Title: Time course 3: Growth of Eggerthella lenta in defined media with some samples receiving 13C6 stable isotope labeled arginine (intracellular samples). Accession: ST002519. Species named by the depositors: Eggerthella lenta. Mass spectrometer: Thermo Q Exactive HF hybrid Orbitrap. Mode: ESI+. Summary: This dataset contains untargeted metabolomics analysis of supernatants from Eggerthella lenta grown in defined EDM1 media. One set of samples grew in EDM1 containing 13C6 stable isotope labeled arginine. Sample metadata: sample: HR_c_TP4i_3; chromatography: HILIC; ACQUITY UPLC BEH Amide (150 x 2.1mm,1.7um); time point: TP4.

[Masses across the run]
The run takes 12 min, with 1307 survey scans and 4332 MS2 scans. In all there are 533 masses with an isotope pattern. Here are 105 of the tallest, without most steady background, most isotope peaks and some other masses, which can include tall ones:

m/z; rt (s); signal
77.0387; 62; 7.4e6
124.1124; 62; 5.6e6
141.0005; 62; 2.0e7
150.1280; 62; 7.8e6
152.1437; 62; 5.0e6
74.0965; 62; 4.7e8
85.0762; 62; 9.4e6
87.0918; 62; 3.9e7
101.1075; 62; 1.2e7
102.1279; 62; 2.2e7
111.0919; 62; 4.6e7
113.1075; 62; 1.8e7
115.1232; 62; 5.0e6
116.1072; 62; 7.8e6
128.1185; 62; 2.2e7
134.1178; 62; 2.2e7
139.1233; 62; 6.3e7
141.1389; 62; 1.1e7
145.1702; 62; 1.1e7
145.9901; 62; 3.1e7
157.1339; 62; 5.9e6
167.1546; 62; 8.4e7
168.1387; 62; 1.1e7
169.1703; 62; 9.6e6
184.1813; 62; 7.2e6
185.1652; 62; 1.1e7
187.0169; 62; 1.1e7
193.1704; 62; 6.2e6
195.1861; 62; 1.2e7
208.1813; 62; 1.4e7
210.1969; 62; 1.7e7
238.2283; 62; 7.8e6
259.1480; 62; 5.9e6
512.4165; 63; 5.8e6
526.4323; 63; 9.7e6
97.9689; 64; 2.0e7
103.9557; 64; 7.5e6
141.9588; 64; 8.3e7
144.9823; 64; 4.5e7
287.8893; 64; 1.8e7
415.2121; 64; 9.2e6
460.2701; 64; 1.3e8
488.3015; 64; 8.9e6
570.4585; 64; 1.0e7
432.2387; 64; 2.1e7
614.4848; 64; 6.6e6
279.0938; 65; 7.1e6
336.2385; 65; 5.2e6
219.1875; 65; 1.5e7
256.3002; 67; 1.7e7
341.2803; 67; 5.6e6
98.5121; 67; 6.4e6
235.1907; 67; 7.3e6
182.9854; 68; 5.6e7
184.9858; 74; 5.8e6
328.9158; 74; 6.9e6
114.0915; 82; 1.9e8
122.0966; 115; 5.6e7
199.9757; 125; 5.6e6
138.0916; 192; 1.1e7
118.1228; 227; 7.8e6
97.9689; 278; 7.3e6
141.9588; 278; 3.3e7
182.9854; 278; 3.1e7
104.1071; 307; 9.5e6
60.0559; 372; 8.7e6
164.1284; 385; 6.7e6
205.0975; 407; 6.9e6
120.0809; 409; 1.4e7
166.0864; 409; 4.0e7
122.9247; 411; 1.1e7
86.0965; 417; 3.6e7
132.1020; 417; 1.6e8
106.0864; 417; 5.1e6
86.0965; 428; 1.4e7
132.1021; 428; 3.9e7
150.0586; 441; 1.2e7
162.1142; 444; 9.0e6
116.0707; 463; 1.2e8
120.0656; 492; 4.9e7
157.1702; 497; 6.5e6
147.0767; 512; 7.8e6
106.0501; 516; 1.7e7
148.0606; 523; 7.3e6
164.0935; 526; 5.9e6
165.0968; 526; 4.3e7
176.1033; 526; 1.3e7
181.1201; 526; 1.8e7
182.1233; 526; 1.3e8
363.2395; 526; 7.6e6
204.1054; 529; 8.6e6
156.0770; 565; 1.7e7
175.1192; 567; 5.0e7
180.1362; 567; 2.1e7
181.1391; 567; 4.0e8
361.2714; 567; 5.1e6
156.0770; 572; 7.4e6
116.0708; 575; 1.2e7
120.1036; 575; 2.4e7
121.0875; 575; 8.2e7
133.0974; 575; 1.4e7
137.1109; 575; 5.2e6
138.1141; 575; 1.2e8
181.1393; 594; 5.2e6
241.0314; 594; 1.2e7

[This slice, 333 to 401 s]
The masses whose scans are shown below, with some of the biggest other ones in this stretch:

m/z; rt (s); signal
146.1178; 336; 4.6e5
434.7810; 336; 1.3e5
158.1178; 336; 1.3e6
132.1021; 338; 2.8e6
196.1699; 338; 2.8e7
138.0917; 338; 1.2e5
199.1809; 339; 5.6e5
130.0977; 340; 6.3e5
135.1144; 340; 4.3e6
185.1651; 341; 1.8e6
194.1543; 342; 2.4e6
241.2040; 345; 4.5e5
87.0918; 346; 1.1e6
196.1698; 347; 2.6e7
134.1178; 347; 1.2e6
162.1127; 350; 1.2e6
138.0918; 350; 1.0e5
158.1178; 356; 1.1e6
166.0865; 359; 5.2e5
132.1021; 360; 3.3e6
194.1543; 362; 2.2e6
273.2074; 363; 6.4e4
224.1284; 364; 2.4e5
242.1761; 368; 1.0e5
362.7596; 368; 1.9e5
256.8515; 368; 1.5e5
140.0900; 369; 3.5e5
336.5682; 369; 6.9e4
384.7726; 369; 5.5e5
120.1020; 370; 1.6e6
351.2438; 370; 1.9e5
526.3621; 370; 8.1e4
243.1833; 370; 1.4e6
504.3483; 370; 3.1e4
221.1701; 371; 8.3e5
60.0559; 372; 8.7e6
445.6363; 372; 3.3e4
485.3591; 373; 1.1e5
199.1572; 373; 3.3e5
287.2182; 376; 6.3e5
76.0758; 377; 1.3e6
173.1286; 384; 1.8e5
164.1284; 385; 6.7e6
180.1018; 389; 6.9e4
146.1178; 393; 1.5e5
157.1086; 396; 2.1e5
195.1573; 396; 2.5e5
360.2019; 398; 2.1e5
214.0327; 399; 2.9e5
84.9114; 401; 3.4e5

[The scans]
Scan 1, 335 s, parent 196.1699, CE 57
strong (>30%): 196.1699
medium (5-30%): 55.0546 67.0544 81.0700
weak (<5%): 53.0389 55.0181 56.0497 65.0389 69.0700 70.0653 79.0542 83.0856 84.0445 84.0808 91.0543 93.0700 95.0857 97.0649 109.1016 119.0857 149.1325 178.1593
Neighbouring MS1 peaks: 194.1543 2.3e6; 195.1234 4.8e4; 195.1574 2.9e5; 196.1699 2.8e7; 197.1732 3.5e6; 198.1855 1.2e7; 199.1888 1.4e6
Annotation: Likely formula C12H21NO ([M+H]+, ion C12H22NO+).
Assigned peaks:
  196.1699 C12H22NO+ (precursor)
  178.1593 C12H20N+ (H2O lost)
  149.1325 C11H17+ (CH5NO lost)
  119.0857 C9H11+
  109.1016 C8H13+ (C4H9NO lost)
  97.0649 C6H9O+ (C6H13N lost)
  95.0857 C7H11+
  93.0700 C7H9+
  91.0543 C7H7+
  84.0808 C5H10N+
  84.0445 C4H6NO+
  83.0856 C6H11+
  81.0700 C6H9+
  79.0542 C6H7+
  70.0653 C4H8N+
  69.0700 C5H9+
  67.0544 C5H7+
  65.0389 C5H5+
  56.0497 C3H6N+
  55.0546 C4H7+
  55.0181 C3H3O+
  53.0389 C4H5+
Ranked candidates for C12H21NO [M+H]+:
  5-[(E)-oct-1-enyl]pyrrolidin-2-one, CCCCCCC=CC1CCC(=O)N1: 0.16
  something else: 0.84

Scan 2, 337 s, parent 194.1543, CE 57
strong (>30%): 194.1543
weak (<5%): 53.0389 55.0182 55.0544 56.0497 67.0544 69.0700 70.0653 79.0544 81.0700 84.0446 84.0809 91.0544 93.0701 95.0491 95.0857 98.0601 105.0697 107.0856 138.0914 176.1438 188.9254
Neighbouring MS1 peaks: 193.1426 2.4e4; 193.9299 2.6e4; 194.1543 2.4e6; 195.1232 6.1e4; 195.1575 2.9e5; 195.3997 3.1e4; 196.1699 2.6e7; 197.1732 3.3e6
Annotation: Likely formula C12H19NO ([M+H]+, ion C12H20NO+).
Assigned peaks:
  194.1543 C12H20NO+ (precursor)
  176.1438 C12H18N+ (H2O lost)
  138.0914 C8H12NO+ (C4H8 lost)
  107.0856 C8H11+ (C4H9NO lost)
  105.0697 C8H9+ (C4H11NO lost)
  98.0601 C5H8NO+ (C7H12 lost)
  95.0857 C7H11+ (C5H9NO lost)
  95.0491 C6H7O+ (C6H13N lost)
  93.0701 C7H9+
  91.0544 C7H7+
  84.0809 C5H10N+
  84.0446 C4H6NO+
  81.0700 C6H9+
  79.0544 C6H7+
  70.0653 C4H8N+
  69.0700 C5H9+
  67.0544 C5H7+
  56.0497 C3H6N+
  55.0544 C4H7+
  55.0182 C3H3O+
  53.0389 C4H5+
Ranked candidates for C12H19NO [M+H]+:
  1-azatricyclo[7.3.1.05,13]tridecan-2-one, O=C1CCC2CCCC3CCCN1C32: 0.15
  4-methyl-9-azatricyclo[7.3.0.03,5]dodecan-8-one, CC1C2CCC(=O)N3CCCC3CC12: 0.06
  C=CCC1CCCC(=O)N2CCCC12: 0.05
  something else: 0.74

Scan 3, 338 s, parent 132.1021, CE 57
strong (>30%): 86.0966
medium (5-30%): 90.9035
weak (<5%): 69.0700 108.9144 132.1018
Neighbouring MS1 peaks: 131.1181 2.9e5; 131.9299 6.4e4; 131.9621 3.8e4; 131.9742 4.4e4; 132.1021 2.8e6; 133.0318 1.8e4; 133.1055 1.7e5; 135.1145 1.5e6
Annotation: Likely formula C6H13NO2 ([M+H]+, ion C6H14NO2+). Likely class: Carboxylic acids and derivatives.
Assigned peaks:
  132.1018 C6H14NO2+ (precursor)
  86.0966 C5H12N+ (CH2O2 lost)
  69.0700 C5H9+ (CH5NO2 lost)
Ranked candidates for C6H13NO2 [M+H]+:
  Norleucine, CCCCC(N)C(=O)O: 0.27
  Leucine, CC(C)CC(N)C(=O)O: 0.07
  something else: 0.66

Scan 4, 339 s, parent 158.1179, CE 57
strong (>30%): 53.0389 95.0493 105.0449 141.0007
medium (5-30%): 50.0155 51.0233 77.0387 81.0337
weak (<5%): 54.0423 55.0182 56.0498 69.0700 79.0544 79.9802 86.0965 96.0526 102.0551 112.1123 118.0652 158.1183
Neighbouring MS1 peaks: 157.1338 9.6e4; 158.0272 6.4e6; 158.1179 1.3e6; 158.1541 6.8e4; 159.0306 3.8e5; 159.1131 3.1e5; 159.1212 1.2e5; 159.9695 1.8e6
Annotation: Ion formula C8H16NO2+; adduct and structure open.
Assigned peaks:
  158.1183 C8H16NO2+ (precursor)
  112.1123 C7H14N+ (CH2O2 lost)
  95.0493 C6H7O+
  81.0337 C5H5O+
  77.0387 C6H5+
  53.0389 C4H5+
  51.0233 C4H3+

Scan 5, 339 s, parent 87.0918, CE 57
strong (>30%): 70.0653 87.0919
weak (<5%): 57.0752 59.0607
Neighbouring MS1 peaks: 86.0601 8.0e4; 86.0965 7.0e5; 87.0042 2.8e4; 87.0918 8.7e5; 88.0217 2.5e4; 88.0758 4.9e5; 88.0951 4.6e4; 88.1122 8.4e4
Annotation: Likely formula C4H10N2 ([M+H]+, ion C4H11N2+).
Assigned peaks:
  87.0919 C4H11N2+ (precursor)
  70.0653 C4H8N+ (NH3 lost)
  59.0607 C2H7N2+ (C2H4 lost)
Ranked candidates for C4H10N2 [M+H]+:
  Piperazine, C1CNCCN1: 0.35
  pyrrolidin-3-amine, NC1CCNC1: 0.20
  something else: 0.45

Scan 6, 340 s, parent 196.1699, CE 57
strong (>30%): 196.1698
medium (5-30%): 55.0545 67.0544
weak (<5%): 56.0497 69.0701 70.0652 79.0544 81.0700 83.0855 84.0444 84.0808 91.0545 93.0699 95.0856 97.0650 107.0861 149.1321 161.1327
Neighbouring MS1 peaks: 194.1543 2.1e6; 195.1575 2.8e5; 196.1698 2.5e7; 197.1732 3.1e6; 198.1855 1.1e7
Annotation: Likely formula C12H21NO ([M+H]+, ion C12H22NO+).
Assigned peaks:
  196.1698 C12H22NO+ (precursor)
  161.1327 C12H17+ (H2O + NH3 lost)
  149.1321 C11H17+ (CH5NO lost)
  107.0861 C8H11+ (C4H11NO lost)
  97.0650 C6H9O+ (C6H13N lost)
  95.0856 C7H11+
  93.0699 C7H9+
  91.0545 C7H7+
  84.0808 C5H10N+
  84.0444 C4H6NO+
  83.0855 C6H11+
  81.0700 C6H9+
  79.0544 C6H7+
  70.0652 C4H8N+
  69.0701 C5H9+
  67.0544 C5H7+
  56.0497 C3H6N+
  55.0545 C4H7+
Ranked candidates for C12H21NO [M+H]+:
  5-[(E)-oct-1-enyl]pyrrolidin-2-one, CCCCCCC=CC1CCC(=O)N1: 0.16
  something else: 0.84

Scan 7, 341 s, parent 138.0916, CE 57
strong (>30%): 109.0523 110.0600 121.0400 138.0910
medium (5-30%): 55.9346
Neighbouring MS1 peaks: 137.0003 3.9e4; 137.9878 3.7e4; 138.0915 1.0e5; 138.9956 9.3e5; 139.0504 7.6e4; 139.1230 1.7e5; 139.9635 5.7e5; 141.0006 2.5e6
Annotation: Likely formula C8H11NO ([M+H]+, ion C8H12NO+).
Assigned peaks:
  138.0910 C8H12NO+ (precursor)
  110.0600 C6H8NO+ (C2H4 lost)
  109.0523 C6H7NO+•

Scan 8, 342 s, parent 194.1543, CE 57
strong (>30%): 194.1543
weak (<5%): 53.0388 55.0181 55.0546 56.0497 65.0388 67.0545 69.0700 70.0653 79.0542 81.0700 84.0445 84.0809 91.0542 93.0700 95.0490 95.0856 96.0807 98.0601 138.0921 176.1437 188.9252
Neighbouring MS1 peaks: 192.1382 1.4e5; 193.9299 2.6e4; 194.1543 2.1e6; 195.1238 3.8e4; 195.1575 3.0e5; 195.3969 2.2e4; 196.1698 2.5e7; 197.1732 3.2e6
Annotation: Likely formula C12H19NO ([M+H]+, ion C12H20NO+).
Assigned peaks:
  194.1543 C12H20NO+ (precursor)
  176.1437 C12H18N+ (H2O lost)
  138.0921 C8H12NO+ (C4H8 lost)
  98.0601 C5H8NO+ (C7H12 lost)
  96.0807 C6H10N+ (C6H10O lost)
  95.0856 C7H11+ (C5H9NO lost)
  95.0490 C6H7O+ (C6H13N lost)
  93.0700 C7H9+
  91.0542 C7H7+
  84.0809 C5H10N+
  84.0445 C4H6NO+
  81.0700 C6H9+
  79.0542 C6H7+
  70.0653 C4H8N+
  69.0700 C5H9+
  67.0545 C5H7+
  65.0388 C5H5+
  56.0497 C3H6N+
  55.0546 C4H7+
  55.0181 C3H3O+
  53.0388 C4H5+
Ranked candidates for C12H19NO [M+H]+:
  1-azatricyclo[7.3.1.05,13]tridecan-2-one, O=C1CCC2CCCC3CCCN1C32: 0.15
  4-methyl-9-azatricyclo[7.3.0.03,5]dodecan-8-one, CC1C2CCC(=O)N3CCCC3CC12: 0.06
  C=CCC1CCCC(=O)N2CCCC12: 0.05
  something else: 0.74

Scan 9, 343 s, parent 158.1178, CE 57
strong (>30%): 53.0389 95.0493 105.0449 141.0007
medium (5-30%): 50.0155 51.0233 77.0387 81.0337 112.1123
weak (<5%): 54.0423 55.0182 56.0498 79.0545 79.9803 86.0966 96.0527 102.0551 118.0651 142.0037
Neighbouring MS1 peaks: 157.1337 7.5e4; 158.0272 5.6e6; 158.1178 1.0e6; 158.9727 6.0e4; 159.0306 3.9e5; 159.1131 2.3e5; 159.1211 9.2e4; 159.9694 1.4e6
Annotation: Ion formula C8H16NO2+; adduct and structure open.
Assigned peaks:
  112.1123 C7H14N+ (CH2O2 lost)
  95.0493 C6H7O+
  81.0337 C5H5O+
  77.0387 C6H5+
  53.0389 C4H5+
  51.0233 C4H3+

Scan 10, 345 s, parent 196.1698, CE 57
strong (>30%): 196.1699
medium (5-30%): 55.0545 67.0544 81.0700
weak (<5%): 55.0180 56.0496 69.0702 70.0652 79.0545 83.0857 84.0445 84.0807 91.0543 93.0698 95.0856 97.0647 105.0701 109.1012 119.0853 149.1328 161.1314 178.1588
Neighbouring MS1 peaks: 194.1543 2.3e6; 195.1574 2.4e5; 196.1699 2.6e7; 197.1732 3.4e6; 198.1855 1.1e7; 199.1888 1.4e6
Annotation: Likely formula C12H21NO ([M+H]+, ion C12H22NO+).
Assigned peaks:
  196.1699 C12H22NO+ (precursor)
  178.1588 C12H20N+ (H2O lost)
  149.1328 C11H17+ (CH5NO lost)
  119.0853 C9H11+
  109.1012 C8H13+ (C4H9NO lost)
  105.0701 C8H9+
  97.0647 C6H9O+ (C6H13N lost)
  95.0856 C7H11+
  93.0698 C7H9+
  91.0543 C7H7+
  84.0807 C5H10N+
  84.0445 C4H6NO+
  83.0857 C6H11+
  81.0700 C6H9+
  79.0545 C6H7+
  70.0652 C4H8N+
  69.0702 C5H9+
  67.0544 C5H7+
  56.0496 C3H6N+
  55.0545 C4H7+
  55.0180 C3H3O+
Ranked candidates for C12H21NO [M+H]+:
  5-[(E)-oct-1-enyl]pyrrolidin-2-one, CCCCCCC=CC1CCC(=O)N1: 0.16
  something else: 0.84

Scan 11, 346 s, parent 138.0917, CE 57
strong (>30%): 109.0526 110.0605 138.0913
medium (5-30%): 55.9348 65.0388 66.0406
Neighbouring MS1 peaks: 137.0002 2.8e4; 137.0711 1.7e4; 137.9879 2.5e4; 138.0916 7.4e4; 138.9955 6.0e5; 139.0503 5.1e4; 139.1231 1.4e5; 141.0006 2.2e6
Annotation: Likely formula C8H11NO ([M+H]+, ion C8H12NO+).
Assigned peaks:
  138.0913 C8H12NO+ (precursor)
  110.0605 C6H8NO+ (C2H4 lost)
  109.0526 C6H7NO+•
  65.0388 C5H5+ (C3H7NO lost)
Ranked candidates for C8H11NO [M+H]+:
  p-phenetidine, CCOc1ccc(N)cc1: 0.23
  o-phenetidine, CCOc1ccccc1N: 0.12
  4-(ethylamino)phenol, CCNc1ccc(O)cc1: 0.05
  2-(ethylamino)phenol, CCNc1ccccc1O: 0.03
  something else: 0.57

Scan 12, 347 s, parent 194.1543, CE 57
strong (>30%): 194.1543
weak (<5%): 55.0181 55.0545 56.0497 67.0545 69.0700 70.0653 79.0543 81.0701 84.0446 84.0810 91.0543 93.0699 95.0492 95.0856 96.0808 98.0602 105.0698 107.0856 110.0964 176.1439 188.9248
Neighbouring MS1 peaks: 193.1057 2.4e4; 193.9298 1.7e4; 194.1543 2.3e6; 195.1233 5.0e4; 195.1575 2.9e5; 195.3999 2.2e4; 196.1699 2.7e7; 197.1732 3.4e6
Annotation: Likely formula C12H19NO ([M+H]+, ion C12H20NO+).
Assigned peaks:
  194.1543 C12H20NO+ (precursor)
  176.1439 C12H18N+ (H2O lost)
  110.0964 C7H12N+ (C5H8O lost)
  107.0856 C8H11+ (C4H9NO lost)
  105.0698 C8H9+ (C4H11NO lost)
  98.0602 C5H8NO+ (C7H12 lost)
  96.0808 C6H10N+ (C6H10O lost)
  95.0856 C7H11+ (C5H9NO lost)
  95.0492 C6H7O+ (C6H13N lost)
  93.0699 C7H9+
  91.0543 C7H7+
  84.0810 C5H10N+
  84.0446 C4H6NO+
  81.0701 C6H9+
  79.0543 C6H7+
  70.0653 C4H8N+
  69.0700 C5H9+
  67.0545 C5H7+
  56.0497 C3H6N+
  55.0545 C4H7+
  55.0181 C3H3O+
Ranked candidates for C12H19NO [M+H]+:
  1-azatricyclo[7.3.1.05,13]tridecan-2-one, O=C1CCC2CCCC3CCCN1C32: 0.15
  4-methyl-9-azatricyclo[7.3.0.03,5]dodecan-8-one, CC1C2CCC(=O)N3CCCC3CC12: 0.06
  C=CCC1CCCC(=O)N2CCCC12: 0.05
  something else: 0.74

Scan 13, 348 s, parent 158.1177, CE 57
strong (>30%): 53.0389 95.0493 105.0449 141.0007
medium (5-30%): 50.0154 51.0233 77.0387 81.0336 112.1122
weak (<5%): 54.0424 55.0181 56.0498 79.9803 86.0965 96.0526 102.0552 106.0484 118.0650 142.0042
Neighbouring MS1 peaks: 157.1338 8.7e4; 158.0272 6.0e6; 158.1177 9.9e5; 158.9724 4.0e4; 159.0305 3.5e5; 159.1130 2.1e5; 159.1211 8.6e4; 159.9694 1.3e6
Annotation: Ion formula C8H16NO2+; adduct and structure open.
Assigned peaks:
  112.1122 C7H14N+ (CH2O2 lost)
  95.0493 C6H7O+
  81.0336 C5H5O+
  77.0387 C6H5+
  53.0389 C4H5+
  51.0233 C4H3+

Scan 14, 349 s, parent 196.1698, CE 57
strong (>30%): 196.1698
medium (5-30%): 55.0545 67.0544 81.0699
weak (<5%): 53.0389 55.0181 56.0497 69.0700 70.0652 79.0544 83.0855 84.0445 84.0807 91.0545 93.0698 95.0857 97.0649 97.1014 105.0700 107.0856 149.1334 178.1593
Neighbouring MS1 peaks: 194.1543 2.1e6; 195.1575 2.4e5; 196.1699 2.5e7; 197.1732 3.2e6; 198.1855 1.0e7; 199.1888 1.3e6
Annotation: Likely formula C12H21NO ([M+H]+, ion C12H22NO+).
Assigned peaks:
  196.1698 C12H22NO+ (precursor)
  178.1593 C12H20N+ (H2O lost)
  149.1334 C11H17+ (CH5NO lost)
  107.0856 C8H11+ (C4H11NO lost)
  105.0700 C8H9+
  97.1014 C7H13+ (C5H9NO lost)
  97.0649 C6H9O+ (C6H13N lost)
  95.0857 C7H11+
  93.0698 C7H9+
  91.0545 C7H7+
  84.0807 C5H10N+
  84.0445 C4H6NO+
  83.0855 C6H11+
  81.0699 C6H9+
  79.0544 C6H7+
  70.0652 C4H8N+
  69.0700 C5H9+
  67.0544 C5H7+
  56.0497 C3H6N+
  55.0545 C4H7+
  55.0181 C3H3O+
  53.0389 C4H5+
Ranked candidates for C12H21NO [M+H]+:
  5-[(E)-oct-1-enyl]pyrrolidin-2-one, CCCCCCC=CC1CCC(=O)N1: 0.16
  something else: 0.84

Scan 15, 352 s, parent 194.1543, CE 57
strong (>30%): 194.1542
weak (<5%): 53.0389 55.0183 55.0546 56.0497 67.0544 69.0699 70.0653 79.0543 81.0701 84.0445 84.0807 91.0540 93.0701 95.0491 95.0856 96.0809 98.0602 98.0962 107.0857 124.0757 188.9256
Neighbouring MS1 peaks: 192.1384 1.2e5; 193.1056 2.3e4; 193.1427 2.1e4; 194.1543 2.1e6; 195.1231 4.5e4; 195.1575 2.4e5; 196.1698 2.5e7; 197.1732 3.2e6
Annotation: Likely formula C12H19NO ([M+H]+, ion C12H20NO+).
Assigned peaks:
  194.1542 C12H20NO+ (precursor)
  124.0757 C7H10NO+ (C5H10 lost)
  107.0857 C8H11+ (C4H9NO lost)
  98.0962 C6H12N+ (C6H8O lost)
  98.0602 C5H8NO+ (C7H12 lost)
  96.0809 C6H10N+ (C6H10O lost)
  95.0856 C7H11+ (C5H9NO lost)
  95.0491 C6H7O+ (C6H13N lost)
  93.0701 C7H9+
  91.0540 C7H7+
  84.0807 C5H10N+
  84.0445 C4H6NO+
  81.0701 C6H9+
  79.0543 C6H7+
  70.0653 C4H8N+
  69.0699 C5H9+
  67.0544 C5H7+
  56.0497 C3H6N+
  55.0546 C4H7+
  55.0183 C3H3O+
  53.0389 C4H5+
Ranked candidates for C12H19NO [M+H]+:
  1-azatricyclo[7.3.1.05,13]tridecan-2-one, O=C1CCC2CCCC3CCCN1C32: 0.15
  4-methyl-9-azatricyclo[7.3.0.03,5]dodecan-8-one, CC1C2CCC(=O)N3CCCC3CC12: 0.06
  C=CCC1CCCC(=O)N2CCCC12: 0.05
  something else: 0.74

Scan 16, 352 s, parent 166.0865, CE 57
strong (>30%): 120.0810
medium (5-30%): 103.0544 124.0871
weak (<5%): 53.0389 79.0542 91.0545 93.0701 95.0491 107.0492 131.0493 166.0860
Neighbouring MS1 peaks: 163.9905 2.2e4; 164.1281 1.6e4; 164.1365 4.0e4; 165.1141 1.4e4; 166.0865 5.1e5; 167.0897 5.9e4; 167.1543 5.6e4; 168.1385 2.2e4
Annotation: C9H11NO2, seen as [M+H]+. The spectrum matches Phenylalanine, NC(Cc1ccccc1)C(=O)O (MSI level 2). A positional isomer or stereoisomer could give the same spectrum.
Assigned peaks:
  166.0860 C9H12NO2+ (precursor)
  131.0493 C9H7O+ (H2O + NH3 lost)
  120.0810 C8H10N+ (CH2O2 lost)
  107.0492 C7H7O+ (C2H5NO lost)
  103.0544 C8H7+ (CH5NO2 lost)
  93.0701 C7H9+ (C2H3NO2 lost)
  91.0545 C7H7+ (C2H5NO2 lost)
  79.0542 C6H7+ (C3H5NO2 lost)

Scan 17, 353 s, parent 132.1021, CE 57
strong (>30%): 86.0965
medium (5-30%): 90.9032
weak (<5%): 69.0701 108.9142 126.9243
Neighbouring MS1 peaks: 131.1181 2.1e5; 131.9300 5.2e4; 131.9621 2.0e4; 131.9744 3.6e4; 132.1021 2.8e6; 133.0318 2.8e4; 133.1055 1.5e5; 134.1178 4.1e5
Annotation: Likely formula C6H13NO2 ([M+H]+, ion C6H14NO2+).
Assigned peaks:
  86.0965 C5H12N+ (CH2O2 lost)

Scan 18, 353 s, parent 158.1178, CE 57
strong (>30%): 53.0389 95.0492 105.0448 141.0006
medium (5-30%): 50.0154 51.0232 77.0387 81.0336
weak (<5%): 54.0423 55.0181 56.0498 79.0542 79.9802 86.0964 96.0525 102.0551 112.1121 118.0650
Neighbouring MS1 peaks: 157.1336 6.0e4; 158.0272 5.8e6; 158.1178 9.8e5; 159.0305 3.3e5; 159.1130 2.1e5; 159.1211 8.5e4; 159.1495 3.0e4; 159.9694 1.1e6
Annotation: Ion formula C8H16NO2+; adduct and structure open.
Assigned peaks:
  95.0492 C6H7O+
  81.0336 C5H5O+
  77.0387 C6H5+
  53.0389 C4H5+
  51.0232 C4H3+

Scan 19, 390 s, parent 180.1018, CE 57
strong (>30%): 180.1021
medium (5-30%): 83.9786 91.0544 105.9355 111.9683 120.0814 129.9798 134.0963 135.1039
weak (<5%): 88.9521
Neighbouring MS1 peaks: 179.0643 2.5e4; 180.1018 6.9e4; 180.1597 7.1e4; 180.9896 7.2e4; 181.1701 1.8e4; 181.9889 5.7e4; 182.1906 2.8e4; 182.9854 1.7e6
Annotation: Best ion formula, uncertain: C10H14NO2+. The spectrum may be mixed.
Assigned peaks:
  180.1021 C10H14NO2+ (precursor)
  135.1039 C9H13N+•
  134.0963 C9H12N+ (CH2O2 lost)
  120.0814 C8H10N+ (C2H4O2 lost)
  91.0544 C7H7+ (C3H7NO2 lost)

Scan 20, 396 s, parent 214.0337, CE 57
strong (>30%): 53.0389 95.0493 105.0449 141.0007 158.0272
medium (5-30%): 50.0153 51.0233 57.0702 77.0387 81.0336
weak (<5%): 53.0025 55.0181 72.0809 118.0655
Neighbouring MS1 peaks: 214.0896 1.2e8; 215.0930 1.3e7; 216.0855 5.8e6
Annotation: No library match. Tentative formulas, best first: C9H9FNO2S+, score 0.38. By mass alone: 81.0336 C5H5O+, 53.0389 C4H5+, 51.0233 C4H3+. The spectrum may be mixed.

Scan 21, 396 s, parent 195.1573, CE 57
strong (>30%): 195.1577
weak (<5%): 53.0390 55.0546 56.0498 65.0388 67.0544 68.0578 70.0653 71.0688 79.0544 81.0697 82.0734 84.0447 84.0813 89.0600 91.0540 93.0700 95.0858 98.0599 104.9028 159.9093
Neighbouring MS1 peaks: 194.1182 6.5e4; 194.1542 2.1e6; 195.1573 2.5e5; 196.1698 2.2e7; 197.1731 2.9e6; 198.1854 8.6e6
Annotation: Likely formula C12H19NO ([M+H]+, ion C12H20NO+). What was isolated is the M+1 isotope of that ion.

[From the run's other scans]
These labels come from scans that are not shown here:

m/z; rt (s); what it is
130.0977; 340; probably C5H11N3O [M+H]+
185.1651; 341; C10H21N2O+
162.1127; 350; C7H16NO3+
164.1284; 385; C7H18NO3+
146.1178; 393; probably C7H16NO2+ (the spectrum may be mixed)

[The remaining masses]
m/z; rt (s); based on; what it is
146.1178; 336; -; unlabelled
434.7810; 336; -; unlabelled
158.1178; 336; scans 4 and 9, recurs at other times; C8H16NO2+ (perhaps background, or a peak's tail)
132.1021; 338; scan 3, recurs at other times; probably C6H13NO2 [M+H]+ (perhaps background, or a peak's tail)
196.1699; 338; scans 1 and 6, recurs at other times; probably C12H21NO [M+H]+ (perhaps background, or a peak's tail)
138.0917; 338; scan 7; probably C8H11NO [M+H]+
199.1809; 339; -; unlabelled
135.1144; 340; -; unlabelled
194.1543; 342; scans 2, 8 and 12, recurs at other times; probably C12H19NO [M+H]+ (perhaps background, or a peak's tail)
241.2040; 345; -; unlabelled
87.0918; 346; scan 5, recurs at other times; probably C4H10N2 [M+H]+ (perhaps background, or a peak's tail)
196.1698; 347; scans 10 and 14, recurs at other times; probably C12H21NO [M+H]+ (perhaps background, or a peak's tail)
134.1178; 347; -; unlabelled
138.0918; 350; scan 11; probably C8H11NO [M+H]+
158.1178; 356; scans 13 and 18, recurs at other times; C8H16NO2+ (perhaps background, or a peak's tail)
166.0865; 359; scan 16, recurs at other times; putatively Phenylalanine, C9H11NO2 [M+H]+ (perhaps background, or a peak's tail)
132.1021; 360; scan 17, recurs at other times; probably C6H13NO2 [M+H]+ (perhaps background, or a peak's tail)
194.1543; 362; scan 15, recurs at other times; probably C12H19NO [M+H]+ (perhaps background, or a peak's tail)
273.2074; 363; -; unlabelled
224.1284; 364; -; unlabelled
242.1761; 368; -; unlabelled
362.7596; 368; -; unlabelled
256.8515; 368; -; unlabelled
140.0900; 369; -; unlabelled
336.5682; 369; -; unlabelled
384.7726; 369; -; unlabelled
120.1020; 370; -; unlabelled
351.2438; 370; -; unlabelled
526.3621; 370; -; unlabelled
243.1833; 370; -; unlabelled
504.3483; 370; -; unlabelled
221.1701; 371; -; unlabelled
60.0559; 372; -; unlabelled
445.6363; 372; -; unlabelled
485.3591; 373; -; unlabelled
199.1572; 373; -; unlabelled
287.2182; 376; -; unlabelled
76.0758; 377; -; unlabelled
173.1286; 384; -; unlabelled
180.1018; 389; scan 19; tentatively C10H14NO2+ (the spectrum may be mixed)
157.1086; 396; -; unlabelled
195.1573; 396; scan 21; perhaps an isotope peak of C12H20NO+
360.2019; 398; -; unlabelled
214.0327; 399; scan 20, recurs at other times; unlabelled (perhaps background, or a peak's tail)
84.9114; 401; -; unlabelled